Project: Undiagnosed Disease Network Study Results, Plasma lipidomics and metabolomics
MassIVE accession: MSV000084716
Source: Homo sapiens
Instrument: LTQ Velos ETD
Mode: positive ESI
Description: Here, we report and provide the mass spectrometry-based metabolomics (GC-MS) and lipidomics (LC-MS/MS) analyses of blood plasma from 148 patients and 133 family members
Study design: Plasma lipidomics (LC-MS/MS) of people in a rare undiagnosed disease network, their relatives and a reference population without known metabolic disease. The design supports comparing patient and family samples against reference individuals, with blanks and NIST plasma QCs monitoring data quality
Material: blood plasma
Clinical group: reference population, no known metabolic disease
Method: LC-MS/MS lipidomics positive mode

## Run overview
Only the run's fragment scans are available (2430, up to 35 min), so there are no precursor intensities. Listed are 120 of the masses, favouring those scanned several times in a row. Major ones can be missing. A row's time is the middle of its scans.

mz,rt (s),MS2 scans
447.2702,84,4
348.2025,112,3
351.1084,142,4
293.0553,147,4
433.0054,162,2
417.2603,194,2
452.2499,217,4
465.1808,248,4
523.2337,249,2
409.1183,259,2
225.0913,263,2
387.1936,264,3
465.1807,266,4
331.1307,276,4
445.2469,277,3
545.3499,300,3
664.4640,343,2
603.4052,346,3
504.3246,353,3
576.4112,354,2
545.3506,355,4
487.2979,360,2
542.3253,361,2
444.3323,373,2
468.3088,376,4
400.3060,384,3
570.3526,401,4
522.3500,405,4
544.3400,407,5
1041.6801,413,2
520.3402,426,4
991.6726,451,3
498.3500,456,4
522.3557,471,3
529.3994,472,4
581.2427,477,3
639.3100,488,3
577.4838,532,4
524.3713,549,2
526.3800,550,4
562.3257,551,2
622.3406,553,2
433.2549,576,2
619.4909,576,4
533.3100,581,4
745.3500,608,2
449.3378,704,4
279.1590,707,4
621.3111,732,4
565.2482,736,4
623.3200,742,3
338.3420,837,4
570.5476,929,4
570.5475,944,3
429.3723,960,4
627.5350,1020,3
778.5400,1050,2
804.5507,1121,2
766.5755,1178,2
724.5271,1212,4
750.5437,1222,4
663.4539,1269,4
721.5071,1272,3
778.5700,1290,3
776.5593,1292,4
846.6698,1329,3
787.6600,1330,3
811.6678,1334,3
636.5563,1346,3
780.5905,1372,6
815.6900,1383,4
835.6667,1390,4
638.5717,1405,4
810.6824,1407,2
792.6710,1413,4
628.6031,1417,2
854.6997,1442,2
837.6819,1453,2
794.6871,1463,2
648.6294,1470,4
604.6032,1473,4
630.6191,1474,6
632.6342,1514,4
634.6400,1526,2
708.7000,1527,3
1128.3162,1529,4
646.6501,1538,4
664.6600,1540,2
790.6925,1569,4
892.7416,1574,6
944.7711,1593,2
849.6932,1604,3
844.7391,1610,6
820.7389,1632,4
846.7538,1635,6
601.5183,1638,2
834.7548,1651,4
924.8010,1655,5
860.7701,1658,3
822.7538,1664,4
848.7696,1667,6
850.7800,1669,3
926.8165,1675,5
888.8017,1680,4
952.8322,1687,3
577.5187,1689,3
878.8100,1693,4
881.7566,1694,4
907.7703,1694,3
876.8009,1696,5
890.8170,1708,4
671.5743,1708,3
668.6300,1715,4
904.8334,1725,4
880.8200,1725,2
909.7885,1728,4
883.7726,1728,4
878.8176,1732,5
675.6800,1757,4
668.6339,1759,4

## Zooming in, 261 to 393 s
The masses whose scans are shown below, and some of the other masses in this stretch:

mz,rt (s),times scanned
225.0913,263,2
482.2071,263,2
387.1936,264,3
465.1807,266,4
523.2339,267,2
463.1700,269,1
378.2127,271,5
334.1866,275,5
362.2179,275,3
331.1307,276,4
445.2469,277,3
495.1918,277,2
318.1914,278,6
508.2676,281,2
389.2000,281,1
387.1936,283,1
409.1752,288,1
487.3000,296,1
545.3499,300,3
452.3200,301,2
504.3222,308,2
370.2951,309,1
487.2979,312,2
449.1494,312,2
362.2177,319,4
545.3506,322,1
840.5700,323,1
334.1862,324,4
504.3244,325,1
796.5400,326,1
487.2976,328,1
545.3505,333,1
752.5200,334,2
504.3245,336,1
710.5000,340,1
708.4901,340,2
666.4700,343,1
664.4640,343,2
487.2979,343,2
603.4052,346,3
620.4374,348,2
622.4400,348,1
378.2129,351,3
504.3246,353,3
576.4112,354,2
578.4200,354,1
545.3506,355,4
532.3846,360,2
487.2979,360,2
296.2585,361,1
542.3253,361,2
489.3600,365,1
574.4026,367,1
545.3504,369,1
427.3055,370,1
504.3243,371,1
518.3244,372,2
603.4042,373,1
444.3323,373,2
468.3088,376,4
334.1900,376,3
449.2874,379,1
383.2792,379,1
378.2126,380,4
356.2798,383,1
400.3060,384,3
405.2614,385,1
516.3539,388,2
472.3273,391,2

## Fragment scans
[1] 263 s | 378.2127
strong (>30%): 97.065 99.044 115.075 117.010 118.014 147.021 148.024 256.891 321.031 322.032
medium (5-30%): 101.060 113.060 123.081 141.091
Best ion formula, uncertain: C17H32NO8+. This scan alone may not settle the call. (p = 0.81).
Peaks:
97.065 C6H9O+
99.044 C5H7O2+
101.060 C5H9O2+
113.060 C6H9O2+
115.075 C6H11O2+
118.014 C3H4NO4+
123.081 C8H11O+
141.091 C8H13O2+
148.024 C4H6NO5+

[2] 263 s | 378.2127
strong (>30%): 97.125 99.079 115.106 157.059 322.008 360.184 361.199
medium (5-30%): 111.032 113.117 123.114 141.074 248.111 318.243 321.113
Best ion formula, uncertain: C17H32NO8+. This scan alone may not settle the call. Much of the strong signal is not assigned to this ion.

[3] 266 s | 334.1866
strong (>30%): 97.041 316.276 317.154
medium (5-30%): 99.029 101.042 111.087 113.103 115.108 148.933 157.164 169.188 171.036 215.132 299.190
Best ion formula, uncertain: C15H28NO7+. This scan alone may not settle the call.

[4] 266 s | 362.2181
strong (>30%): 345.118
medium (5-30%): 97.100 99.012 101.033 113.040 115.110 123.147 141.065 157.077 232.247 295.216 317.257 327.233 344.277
Best ion formula, uncertain: C17H32NO7+. This scan alone may not settle the call. Much of the strong signal is not assigned to this ion.

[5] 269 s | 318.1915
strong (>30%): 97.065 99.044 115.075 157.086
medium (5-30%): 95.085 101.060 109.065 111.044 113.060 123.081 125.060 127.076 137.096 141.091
Ion C15H28NO6+, likely [M+NH4]+ of C15H24O6; structure open. (p = 0.87).
Possible structures for C15H24O6 [M+NH4]+ (probability):
CC=COC1C(C2COC(C)(C)O2)OC2OC(C)(C)OC21 11%
none of these 89%
Peaks:
95.085 C7H11+
97.065 C6H9O+
99.044 C5H7O2+
101.060 C5H9O2+
109.065 C7H9O+
111.044 C6H7O2+
113.060 C6H9O2+
115.075 C6H11O2+
123.081 C8H11O+ (C7H17NO5 lost)
125.060 C7H9O2+ (C8H19NO4 lost)
127.076 C7H11O2+ (C8H17NO4 lost)
137.096 C9H13O+ (C6H15NO5 lost)
141.091 C8H13O2+ (C7H15NO4 lost)
157.086 C8H13O3+ (C7H15NO3 lost)

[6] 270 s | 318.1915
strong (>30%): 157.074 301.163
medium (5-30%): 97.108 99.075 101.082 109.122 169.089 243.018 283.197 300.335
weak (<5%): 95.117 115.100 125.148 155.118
The ion is C15H28NO6+. This scan alone may not settle the call.

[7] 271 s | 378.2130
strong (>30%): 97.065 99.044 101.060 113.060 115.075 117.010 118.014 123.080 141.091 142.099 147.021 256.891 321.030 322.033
Best ion formula, uncertain: C17H32NO8+. This scan alone may not settle the call. (p = 0.78).
Peaks:
97.065 C6H9O+
99.044 C5H7O2+
101.060 C5H9O2+
113.060 C6H9O2+
115.075 C6H11O2+
123.080 C8H11O+
141.091 C8H13O2+

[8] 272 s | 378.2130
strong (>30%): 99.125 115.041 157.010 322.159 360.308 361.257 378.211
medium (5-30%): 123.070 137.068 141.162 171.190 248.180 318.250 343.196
Best ion formula, uncertain: C17H32NO8+. This scan alone may not settle the call. Much of the strong signal is not assigned to this ion.

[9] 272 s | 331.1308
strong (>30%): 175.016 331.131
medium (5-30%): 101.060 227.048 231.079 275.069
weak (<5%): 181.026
Best ion formula, uncertain: C15H24O6P+. (p = 0.50).
Possible structures for C15H23O6P [M+H]+ (probability):
CCCCOP(=O)(OCC1(CO)COC1)Oc1ccccc1 (in silico) 15%
none of these 85%
Peaks:
101.060 C5H9O2+
175.016 C6H8O4P+ (C9H16O2 lost)
227.048 C10H12O4P+ (C5H12O2 lost)
231.079 C10H16O4P+ (C5H8O2 lost)
275.069 C11H16O6P+ (C4H8 lost)
331.131 C15H24O6P+ precursor

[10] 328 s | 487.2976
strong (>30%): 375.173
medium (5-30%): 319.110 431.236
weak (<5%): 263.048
Tentatively CC(C)(C)c1cc2c(c(C(C)(C)C)c1)OP(=O)(O)Oc1c(cc(C(C)(C)C)cc1C(C)(C)C)C2 (C29H43O4P, [M+H]+). (p = 0.54).
Possible structures for C29H43O4P [M+H]+ (probability):
CC(C)(C)c1cc2c(c(C(C)(C)C)c1)OP(=O)(O)Oc1c(cc(C(C)(C)C)cc1C(C)(C)C)C2 54%
CC(C)(C)c1ccc2c(C(C)(C)C)c1Cc1c(C(C)(C)C)ccc(c1C(C)(C)C)OP(=O)(O)O2 4%
COP1(=O)Oc2c(cc(C(C)(C)C)cc2C(C)(C)C)-c2cc(C(C)(C)C)cc(C(C)(C)C)c2O1 4%
CC(C)(C)c1cc2c(c(C(C)(C)C)c1)Cc1c(cc(C(C)(C)C)cc1C(C)(C)C)OP(=O)(O)O2 4%
none of these 34%
Peaks:
319.110 C17H20O4P+ (C12H24 lost)
375.173 C21H28O4P+ (C8H16 lost)
431.236 C25H36O4P+ (C4H8 lost)

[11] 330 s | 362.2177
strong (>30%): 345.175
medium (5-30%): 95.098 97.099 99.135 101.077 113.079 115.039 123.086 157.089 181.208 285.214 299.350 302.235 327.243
The ion is C17H32NO7+. This scan alone may not settle the call.

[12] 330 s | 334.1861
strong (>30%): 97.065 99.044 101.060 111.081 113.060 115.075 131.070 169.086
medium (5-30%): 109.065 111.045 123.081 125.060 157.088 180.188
Ion C15H28NO7+, likely [M+NH4]+ of C15H24O7; structure open. (p = 0.78).
Peaks:
97.065 C6H9O+
99.044 C5H7O2+
101.060 C5H9O2+
109.065 C7H9O+
111.045 C6H7O2+
111.081 C7H11O+
113.060 C6H9O2+
115.075 C6H11O2+
123.081 C8H11O+
125.060 C7H9O2+
131.070 C6H11O3+
169.086 C9H13O3+ (C6H15NO4 lost)

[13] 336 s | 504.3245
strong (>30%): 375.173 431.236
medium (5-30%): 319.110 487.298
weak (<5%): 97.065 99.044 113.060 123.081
Best ion formula, uncertain: C29H47NO4P+. (p = 0.59).
Possible structures for C29H43O4P [M+NH4]+ (probability):
CC(C)(C)c1cc2c(c(C(C)(C)C)c1)OP(=O)(O)Oc1c(cc(C(C)(C)C)cc1C(C)(C)C)C2 47%
none of these 53%
Peaks:
319.110 C17H20O4P+ (C12H27N lost)
375.173 C21H28O4P+ (C8H19N lost)
431.236 C25H36O4P+ (C4H11N lost)
487.298 C29H44O4P+ (NH3 lost)

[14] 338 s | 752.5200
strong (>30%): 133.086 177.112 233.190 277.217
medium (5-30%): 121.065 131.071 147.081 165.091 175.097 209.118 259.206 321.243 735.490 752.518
[M+NH4]+ of C38H70O13; a weak lead is CC(C)(C)CC(C)(C)c1ccc(OCCOCCOCCOCCOCCOCCOCCOCCOCCOCCOCCOCCO)cc1 or something close to it. (p = 0.51).
Possible structures for C38H70O13 [M+NH4]+ (probability):
CC(C)(C)CC(C)(C)c1ccc(OCCOCCOCCOCCOCCOCCOCCOCCOCCOCCOCCOCCO)cc1 42%
CCCCCCCCc1ccc(OCCOCCOCCOCCOCCOCCOCCOCCOCCOCCOCCOCCO)cc1 17%
none of these 41%
Peaks:
121.065 C8H9O+
131.071 C6H11O3+
133.086 C6H13O3+
147.081 C10H11O+
165.091 C10H13O2+
175.097 C8H15O4+
177.112 C8H17O4+
209.118 C12H17O3+
233.190 C16H25O+
259.206 C18H27O+
277.217 C18H29O2+
321.243 C20H33O3+
735.490 C38H71O13+ (NH3 lost)
752.518 C38H74NO13+ precursor

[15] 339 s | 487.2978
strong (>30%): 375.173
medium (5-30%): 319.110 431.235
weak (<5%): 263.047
Tentatively CC(C)(C)c1cc2c(c(C(C)(C)C)c1)OP(=O)(O)Oc1c(cc(C(C)(C)C)cc1C(C)(C)C)C2 (C29H43O4P, [M+H]+). (p = 0.54).
Possible structures for C29H43O4P [M+H]+ (probability):
CC(C)(C)c1cc2c(c(C(C)(C)C)c1)OP(=O)(O)Oc1c(cc(C(C)(C)C)cc1C(C)(C)C)C2 54%
CC(C)(C)c1ccc2c(C(C)(C)C)c1Cc1c(C(C)(C)C)ccc(c1C(C)(C)C)OP(=O)(O)O2 4%
COP1(=O)Oc2c(cc(C(C)(C)C)cc2C(C)(C)C)-c2cc(C(C)(C)C)cc(C(C)(C)C)c2O1 4%
CC(C)(C)c1cc2c(c(C(C)(C)C)c1)Cc1c(cc(C(C)(C)C)cc1C(C)(C)C)OP(=O)(O)O2 4%
none of these 34%
Peaks:
319.110 C17H20O4P+ (C12H24 lost)
375.173 C21H28O4P+ (C8H16 lost)
431.235 C25H36O4P+ (C4H8 lost)

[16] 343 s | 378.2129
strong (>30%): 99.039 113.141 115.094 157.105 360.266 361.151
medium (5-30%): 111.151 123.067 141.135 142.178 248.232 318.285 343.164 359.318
Fragments with one fitting formula: 123.067 C5H7N4+.

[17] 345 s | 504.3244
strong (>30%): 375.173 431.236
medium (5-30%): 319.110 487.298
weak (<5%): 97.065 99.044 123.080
Best ion formula, uncertain: C29H47NO4P+. (p = 0.59).
Possible structures for C29H43O4P [M+NH4]+ (probability):
CC(C)(C)c1cc2c(c(C(C)(C)C)c1)OP(=O)(O)Oc1c(cc(C(C)(C)C)cc1C(C)(C)C)C2 47%
none of these 53%
Peaks:
319.110 C17H20O4P+ (C12H27N lost)
375.173 C21H28O4P+ (C8H19N lost)
431.236 C25H36O4P+ (C4H11N lost)
487.298 C29H44O4P+ (NH3 lost)

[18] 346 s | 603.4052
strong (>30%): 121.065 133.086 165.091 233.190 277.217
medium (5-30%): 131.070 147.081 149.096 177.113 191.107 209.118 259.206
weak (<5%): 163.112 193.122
Formula candidates: C39H55O5+ 0.86. The first would be C39H54O5 as [M+H]+. Assuming C39H55O5+: fragments: 277.217 C18H29O2+, 259.206 C18H27O+, 233.190 C16H25O+, 209.118 C12H17O3+, 191.107 C12H15O2+, 165.091 C10H13O2+, 163.112 C11H15O+, 149.096 C10H13O+, 147.081 C10H11O+, 131.070 C6H11O3+, 121.065 C8H9O+.

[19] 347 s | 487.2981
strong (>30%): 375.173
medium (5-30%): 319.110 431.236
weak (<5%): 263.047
Tentatively CC(C)(C)c1cc2c(c(C(C)(C)C)c1)OP(=O)(O)Oc1c(cc(C(C)(C)C)cc1C(C)(C)C)C2 (C29H43O4P, [M+H]+). (p = 0.54).
Possible structures for C29H43O4P [M+H]+ (probability):
CC(C)(C)c1cc2c(c(C(C)(C)C)c1)OP(=O)(O)Oc1c(cc(C(C)(C)C)cc1C(C)(C)C)C2 54%
CC(C)(C)c1ccc2c(C(C)(C)C)c1Cc1c(C(C)(C)C)ccc(c1C(C)(C)C)OP(=O)(O)O2 4%
COP1(=O)Oc2c(cc(C(C)(C)C)cc2C(C)(C)C)-c2cc(C(C)(C)C)cc(C(C)(C)C)c2O1 4%
CC(C)(C)c1cc2c(c(C(C)(C)C)c1)Cc1c(cc(C(C)(C)C)cc1C(C)(C)C)OP(=O)(O)O2 4%
none of these 34%
Peaks:
319.110 C17H20O4P+ (C12H24 lost)
375.173 C21H28O4P+ (C8H16 lost)
431.236 C25H36O4P+ (C4H8 lost)

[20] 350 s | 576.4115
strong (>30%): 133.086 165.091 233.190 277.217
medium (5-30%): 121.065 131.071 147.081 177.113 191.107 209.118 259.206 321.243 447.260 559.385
Tentatively Anapoe-X-114, CC(C)(C)CC(C)(C)c1ccc(OCCOCCOCCOCCOCCOCCOCCOCCO)cc1 (C30H54O9, [M+NH4]+). (p = 0.61).
Possible structures for C30H54O9 [M+NH4]+ (probability):
Anapoe-X-114, CC(C)(C)CC(C)(C)c1ccc(OCCOCCOCCOCCOCCOCCOCCOCCO)cc1 61%
none of these 39%
Peaks:
121.065 C8H9O+
131.071 C6H11O3+
133.086 C6H13O3+
147.081 C10H11O+
165.091 C10H13O2+
177.113 C8H17O4+
191.107 C12H15O2+
209.118 C12H17O3+
233.190 C16H25O+
259.206 C18H27O+
277.217 C18H29O2+
447.260 C22H39O9+ (C8H19N lost)
559.385 C30H55O9+ (NH3 lost)

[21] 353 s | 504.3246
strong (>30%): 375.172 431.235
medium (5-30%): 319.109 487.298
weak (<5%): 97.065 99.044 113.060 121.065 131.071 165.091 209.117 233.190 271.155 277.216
Best ion formula, uncertain: C29H47NO4P+. (p = 0.59).
Possible structures for C29H43O4P [M+NH4]+ (probability):
CC(C)(C)c1cc2c(c(C(C)(C)C)c1)OP(=O)(O)Oc1c(cc(C(C)(C)C)cc1C(C)(C)C)C2 47%
none of these 53%
Peaks:
319.109 C17H20O4P+ (C12H27N lost)
375.172 C21H28O4P+ (C8H19N lost)
431.235 C25H36O4P+ (C4H11N lost)
487.298 C29H44O4P+ (NH3 lost)

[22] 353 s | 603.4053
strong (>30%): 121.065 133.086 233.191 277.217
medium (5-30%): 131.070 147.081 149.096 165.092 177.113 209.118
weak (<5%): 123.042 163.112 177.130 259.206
Formula candidates: C39H55O5+ 0.63. The first would be C39H54O5 as [M+H]+. Assuming C39H55O5+: fragment formulas: 277.217 C18H29O2+, 259.206 C18H27O+, 233.191 C16H25O+, 209.118 C12H17O3+, 165.092 C10H13O2+, 163.112 C11H15O+, 149.096 C10H13O+, 147.081 C10H11O+, 131.070 C6H11O3+, 121.065 C8H9O+.

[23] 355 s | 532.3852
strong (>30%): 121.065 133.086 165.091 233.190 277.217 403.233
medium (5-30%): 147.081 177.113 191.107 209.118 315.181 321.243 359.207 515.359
Likely CC(C)(C)CC(C)(C)c1ccc(OCCOCCOCCOCCOCCOCCOCCO)cc1 (C28H50O8, [M+NH4]+). (p = 0.73).
Possible structures for C28H50O8 [M+NH4]+ (probability):
CC(C)(C)CC(C)(C)c1ccc(OCCOCCOCCOCCOCCOCCOCCO)cc1 73%
none of these 27%
Peaks:
121.065 C8H9O+
147.081 C10H11O+
165.091 C10H13O2+
191.107 C12H15O2+
209.118 C12H17O3+
233.190 C16H25O+
277.217 C18H29O2+
315.181 C16H27O6+
359.207 C18H31O7+ (C10H23NO lost)
403.233 C20H35O8+ (C8H19N lost)
515.359 C28H51O8+ (NH3 lost)

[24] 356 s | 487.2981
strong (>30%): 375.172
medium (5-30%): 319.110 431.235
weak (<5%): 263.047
Tentatively CC(C)(C)c1cc2c(c(C(C)(C)C)c1)OP(=O)(O)Oc1c(cc(C(C)(C)C)cc1C(C)(C)C)C2 (C29H43O4P, [M+H]+). (p = 0.54).
Possible structures for C29H43O4P [M+H]+ (probability):
CC(C)(C)c1cc2c(c(C(C)(C)C)c1)OP(=O)(O)Oc1c(cc(C(C)(C)C)cc1C(C)(C)C)C2 54%
CC(C)(C)c1ccc2c(C(C)(C)C)c1Cc1c(C(C)(C)C)ccc(c1C(C)(C)C)OP(=O)(O)O2 4%
COP1(=O)Oc2c(cc(C(C)(C)C)cc2C(C)(C)C)-c2cc(C(C)(C)C)cc(C(C)(C)C)c2O1 4%
CC(C)(C)c1cc2c(c(C(C)(C)C)c1)Cc1c(cc(C(C)(C)C)cc1C(C)(C)C)OP(=O)(O)O2 4%
none of these 34%
Peaks:
319.110 C17H20O4P+ (C12H24 lost)
375.172 C21H28O4P+ (C8H16 lost)
431.235 C25H36O4P+ (C4H8 lost)

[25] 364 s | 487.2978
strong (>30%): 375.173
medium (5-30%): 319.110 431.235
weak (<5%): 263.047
Tentatively CC(C)(C)c1cc2c(c(C(C)(C)C)c1)OP(=O)(O)Oc1c(cc(C(C)(C)C)cc1C(C)(C)C)C2 (C29H43O4P, [M+H]+). (p = 0.54).
Possible structures for C29H43O4P [M+H]+ (probability):
CC(C)(C)c1cc2c(c(C(C)(C)C)c1)OP(=O)(O)Oc1c(cc(C(C)(C)C)cc1C(C)(C)C)C2 54%
CC(C)(C)c1ccc2c(C(C)(C)C)c1Cc1c(C(C)(C)C)ccc(c1C(C)(C)C)OP(=O)(O)O2 4%
COP1(=O)Oc2c(cc(C(C)(C)C)cc2C(C)(C)C)-c2cc(C(C)(C)C)cc(C(C)(C)C)c2O1 4%
CC(C)(C)c1cc2c(c(C(C)(C)C)c1)Cc1c(cc(C(C)(C)C)cc1C(C)(C)C)OP(=O)(O)O2 4%
none of these 34%
Peaks:
319.110 C17H20O4P+ (C12H24 lost)
375.173 C21H28O4P+ (C8H16 lost)
431.235 C25H36O4P+ (C4H8 lost)

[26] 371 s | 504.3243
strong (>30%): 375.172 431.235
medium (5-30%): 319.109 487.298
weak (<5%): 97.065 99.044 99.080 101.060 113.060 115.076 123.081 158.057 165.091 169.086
Best ion formula, uncertain: C29H47NO4P+. (p = 0.59).
Possible structures for C29H43O4P [M+NH4]+ (probability):
CC(C)(C)c1cc2c(c(C(C)(C)C)c1)OP(=O)(O)Oc1c(cc(C(C)(C)C)cc1C(C)(C)C)C2 47%
none of these 53%
Peaks:
97.065 C6H9O+
319.109 C17H20O4P+ (C12H27N lost)
375.172 C21H28O4P+ (C8H19N lost)
431.235 C25H36O4P+ (C4H11N lost)
487.298 C29H44O4P+ (NH3 lost)

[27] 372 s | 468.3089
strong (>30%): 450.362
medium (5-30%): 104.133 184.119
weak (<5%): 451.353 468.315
The ion is C22H47NO7P+. This scan alone may not settle the call. Much of the strong signal is not assigned to this ion.

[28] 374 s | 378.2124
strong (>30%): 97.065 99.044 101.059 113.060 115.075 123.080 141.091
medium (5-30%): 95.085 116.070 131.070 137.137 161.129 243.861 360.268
Best ion formula, uncertain: C17H32NO8+. This spectrum alone may not be enough to confirm it. (p = 0.67).
Peaks:
95.085 C7H11+
97.065 C6H9O+
99.044 C5H7O2+
101.059 C5H9O2+
113.060 C6H9O2+
115.075 C6H11O2+
123.080 C8H11O+
131.070 C6H11O3+
141.091 C8H13O2+

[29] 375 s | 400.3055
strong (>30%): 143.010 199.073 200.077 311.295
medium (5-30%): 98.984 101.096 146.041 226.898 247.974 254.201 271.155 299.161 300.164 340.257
Best ion formula, uncertain: C22H42NO5+. This scan alone may not settle the call.

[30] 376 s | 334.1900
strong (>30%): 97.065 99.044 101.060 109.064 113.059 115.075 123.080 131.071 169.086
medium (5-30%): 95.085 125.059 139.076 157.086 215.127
Fragments with one fitting formula: 157.086 C8H13O3+, 131.071 C6H11O3+, 123.080 C8H11O+, 115.075 C6H11O2+, 101.060 C5H9O2+, 99.044 C5H7O2+, 97.065 C6H9O+, 95.085 C7H11+.

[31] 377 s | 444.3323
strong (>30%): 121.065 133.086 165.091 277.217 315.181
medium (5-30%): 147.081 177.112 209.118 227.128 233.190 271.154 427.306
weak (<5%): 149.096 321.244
Likely CC(C)(C)CC(C)(C)c1ccc(OCCOCCOCCOCCOCCO)cc1 (C24H42O6, [M+NH4]+). (p = 0.71).
Possible structures for C24H42O6 [M+NH4]+ (probability):
CC(C)(C)CC(C)(C)c1ccc(OCCOCCOCCOCCOCCO)cc1 71%
CCCCCC(C)(C)c1ccc(OCCOCCOCCOCCOCCO)cc1 4%
none of these 25%
Peaks:
121.065 C8H9O+
147.081 C10H11O+
165.091 C10H13O2+
209.118 C12H17O3+
227.128 C12H19O4+
233.190 C16H25O+
271.154 C14H23O5+ (C10H23NO lost)
315.181 C16H27O6+ (C8H19N lost)
427.306 C24H43O6+ (NH3 lost)

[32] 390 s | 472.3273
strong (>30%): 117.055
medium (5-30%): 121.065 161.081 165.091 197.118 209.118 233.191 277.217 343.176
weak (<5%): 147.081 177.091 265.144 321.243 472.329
Ion C25H46NO7+, likely [M+NH4]+ of C25H42O7; structure open. (p = 0.99).
Possible structures for C25H42O7 [M+NH4]+ (probability):
COC(=O)COCCOCCOCCOCCOc1ccc(C(C)(C)CC(C)(C)C)cc1 (in silico) 21%
CCCCCCCCc1ccc(OCCOCCOCCOCCOCC(=O)OC)cc1 4%
none of these 75%
Peaks:
117.055 C5H9O3+
121.065 C8H9O+
161.081 C7H13O4+
165.091 C10H13O2+
197.118 C11H17O3+
209.118 C12H17O3+
233.191 C16H25O+
277.217 C18H29O2+ (C7H17NO5 lost)
343.176 C17H27O7+ (C8H19N lost)
472.329 C25H46NO7+ precursor

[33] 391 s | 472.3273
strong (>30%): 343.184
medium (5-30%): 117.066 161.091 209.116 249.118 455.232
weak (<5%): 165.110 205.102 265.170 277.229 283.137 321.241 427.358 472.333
The ion is C25H46NO7+. This scan alone may not settle the call. Much of the strong signal is not assigned to this ion.

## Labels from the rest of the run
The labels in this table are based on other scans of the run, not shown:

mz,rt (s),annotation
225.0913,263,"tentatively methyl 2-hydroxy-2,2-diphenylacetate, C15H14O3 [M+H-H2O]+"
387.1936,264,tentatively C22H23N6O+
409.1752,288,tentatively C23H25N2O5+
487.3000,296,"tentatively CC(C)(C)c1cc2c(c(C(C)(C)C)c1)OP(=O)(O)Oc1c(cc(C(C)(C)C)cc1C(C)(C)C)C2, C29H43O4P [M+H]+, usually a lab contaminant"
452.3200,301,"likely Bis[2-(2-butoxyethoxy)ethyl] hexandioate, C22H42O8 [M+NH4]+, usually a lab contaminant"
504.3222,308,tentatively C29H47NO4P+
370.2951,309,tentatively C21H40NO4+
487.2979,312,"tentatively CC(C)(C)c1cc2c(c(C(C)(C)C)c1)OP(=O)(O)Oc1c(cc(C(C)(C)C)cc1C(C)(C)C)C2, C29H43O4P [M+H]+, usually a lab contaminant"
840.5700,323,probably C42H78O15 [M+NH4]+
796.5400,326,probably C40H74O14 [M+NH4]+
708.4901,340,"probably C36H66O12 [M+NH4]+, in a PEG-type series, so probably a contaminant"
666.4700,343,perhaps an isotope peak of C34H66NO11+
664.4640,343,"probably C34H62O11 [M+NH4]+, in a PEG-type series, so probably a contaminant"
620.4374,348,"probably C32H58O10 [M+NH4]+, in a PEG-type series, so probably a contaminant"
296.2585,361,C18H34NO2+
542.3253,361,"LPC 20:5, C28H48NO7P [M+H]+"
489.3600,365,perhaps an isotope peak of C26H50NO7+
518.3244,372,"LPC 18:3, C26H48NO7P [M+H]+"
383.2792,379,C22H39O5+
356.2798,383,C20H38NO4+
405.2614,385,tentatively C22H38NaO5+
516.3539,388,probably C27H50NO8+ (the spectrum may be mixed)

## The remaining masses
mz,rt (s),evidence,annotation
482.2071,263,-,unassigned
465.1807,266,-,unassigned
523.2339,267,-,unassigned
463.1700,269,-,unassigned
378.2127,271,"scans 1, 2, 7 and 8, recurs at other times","tentatively C17H32NO8+ (perhaps background, or a peak's tail)"
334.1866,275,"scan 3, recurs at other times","tentatively C15H28NO7+ (perhaps background, or a peak's tail)"
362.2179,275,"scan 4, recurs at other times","tentatively C17H32NO7+ (the spectrum may be mixed) (perhaps background, or a peak's tail)"
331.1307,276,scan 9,tentatively C15H24O6P+
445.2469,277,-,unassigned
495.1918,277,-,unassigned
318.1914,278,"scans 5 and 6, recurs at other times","probably C15H24O6 [M+NH4]+ (perhaps background, or a peak's tail)"
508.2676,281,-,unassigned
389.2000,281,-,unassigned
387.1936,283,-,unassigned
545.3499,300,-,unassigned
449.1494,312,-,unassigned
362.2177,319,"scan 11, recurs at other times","probably C17H32NO7+ (perhaps background, or a peak's tail)"
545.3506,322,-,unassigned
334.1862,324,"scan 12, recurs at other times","probably C15H24O7 [M+NH4]+ (perhaps background, or a peak's tail)"
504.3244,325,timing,"probably [M+NH4]+ of the molecule that gives 487.2976 (C29H43O4P), usually a lab contaminant"
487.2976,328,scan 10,"tentatively CC(C)(C)c1cc2c(c(C(C)(C)C)c1)OP(=O)(O)Oc1c(cc(C(C)(C)C)cc1C(C)(C)C)C2, C29H43O4P [M+H]+, usually a lab contaminant"
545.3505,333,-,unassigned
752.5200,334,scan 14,"tentatively CC(C)(C)CC(C)(C)c1ccc(OCCOCCOCCOCCOCCOCCOCCOCCOCCOCCOCCOCCO)cc1 or an isomer, C38H70O13 [M+NH4]+, usually a lab contaminant"
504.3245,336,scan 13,tentatively C29H47NO4P+
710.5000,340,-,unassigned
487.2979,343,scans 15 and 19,"tentatively CC(C)(C)c1cc2c(c(C(C)(C)C)c1)OP(=O)(O)Oc1c(cc(C(C)(C)C)cc1C(C)(C)C)C2, C29H43O4P [M+H]+, usually a lab contaminant"
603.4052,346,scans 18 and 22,unassigned
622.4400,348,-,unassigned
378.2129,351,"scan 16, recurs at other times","unassigned (perhaps background, or a peak's tail)"
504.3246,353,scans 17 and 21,tentatively C29H47NO4P+
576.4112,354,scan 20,"tentatively Anapoe-X-114, C30H54O9 [M+NH4]+, usually a lab contaminant"
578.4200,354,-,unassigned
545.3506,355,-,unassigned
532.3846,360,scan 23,"likely CC(C)(C)CC(C)(C)c1ccc(OCCOCCOCCOCCOCCOCCOCCO)cc1, C28H50O8 [M+NH4]+, usually a lab contaminant"
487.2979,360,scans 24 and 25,"tentatively CC(C)(C)c1cc2c(c(C(C)(C)C)c1)OP(=O)(O)Oc1c(cc(C(C)(C)C)cc1C(C)(C)C)C2, C29H43O4P [M+H]+, usually a lab contaminant"
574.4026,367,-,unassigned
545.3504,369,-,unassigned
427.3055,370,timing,"probably [M+H]+ of the molecule that gives 444.3323 (likely CC(C)(C)CC(C)(C)c1ccc(OCCOCCOCCOCCOCCO)cc1), usually a lab contaminant"
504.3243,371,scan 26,tentatively C29H47NO4P+
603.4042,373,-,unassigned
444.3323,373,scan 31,"likely CC(C)(C)CC(C)(C)c1ccc(OCCOCCOCCOCCOCCO)cc1, C24H42O6 [M+NH4]+, usually a lab contaminant"
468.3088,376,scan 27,probably C22H47NO7P+ (the spectrum may be mixed)
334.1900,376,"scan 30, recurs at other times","unassigned (perhaps background, or a peak's tail)"
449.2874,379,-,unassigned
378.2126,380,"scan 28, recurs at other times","tentatively C17H32NO8+ (perhaps background, or a peak's tail)"
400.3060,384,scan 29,tentatively C22H42NO5+
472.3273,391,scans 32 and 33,probably C25H42O7 [M+NH4]+

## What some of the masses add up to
- At 328 s, 2 masses probably come from one molecule, tentatively CC(C)(C)c1cc2c(c(C(C)(C)C)c1)OP(=O)(O)Oc1c(cc(C(C)(C)C)cc1C(C)(C)C)C2 (C29H43O4P), usually a lab contaminant: 487.2976 [M+H]+ and 504.3244 [M+NH4]+.
- At 373 s, 2 masses probably come from one molecule, likely CC(C)(C)CC(C)(C)c1ccc(OCCOCCOCCOCCOCCO)cc1 (C24H42O6), usually a lab contaminant: 444.3323 [M+NH4]+ and 427.3055 [M+H]+.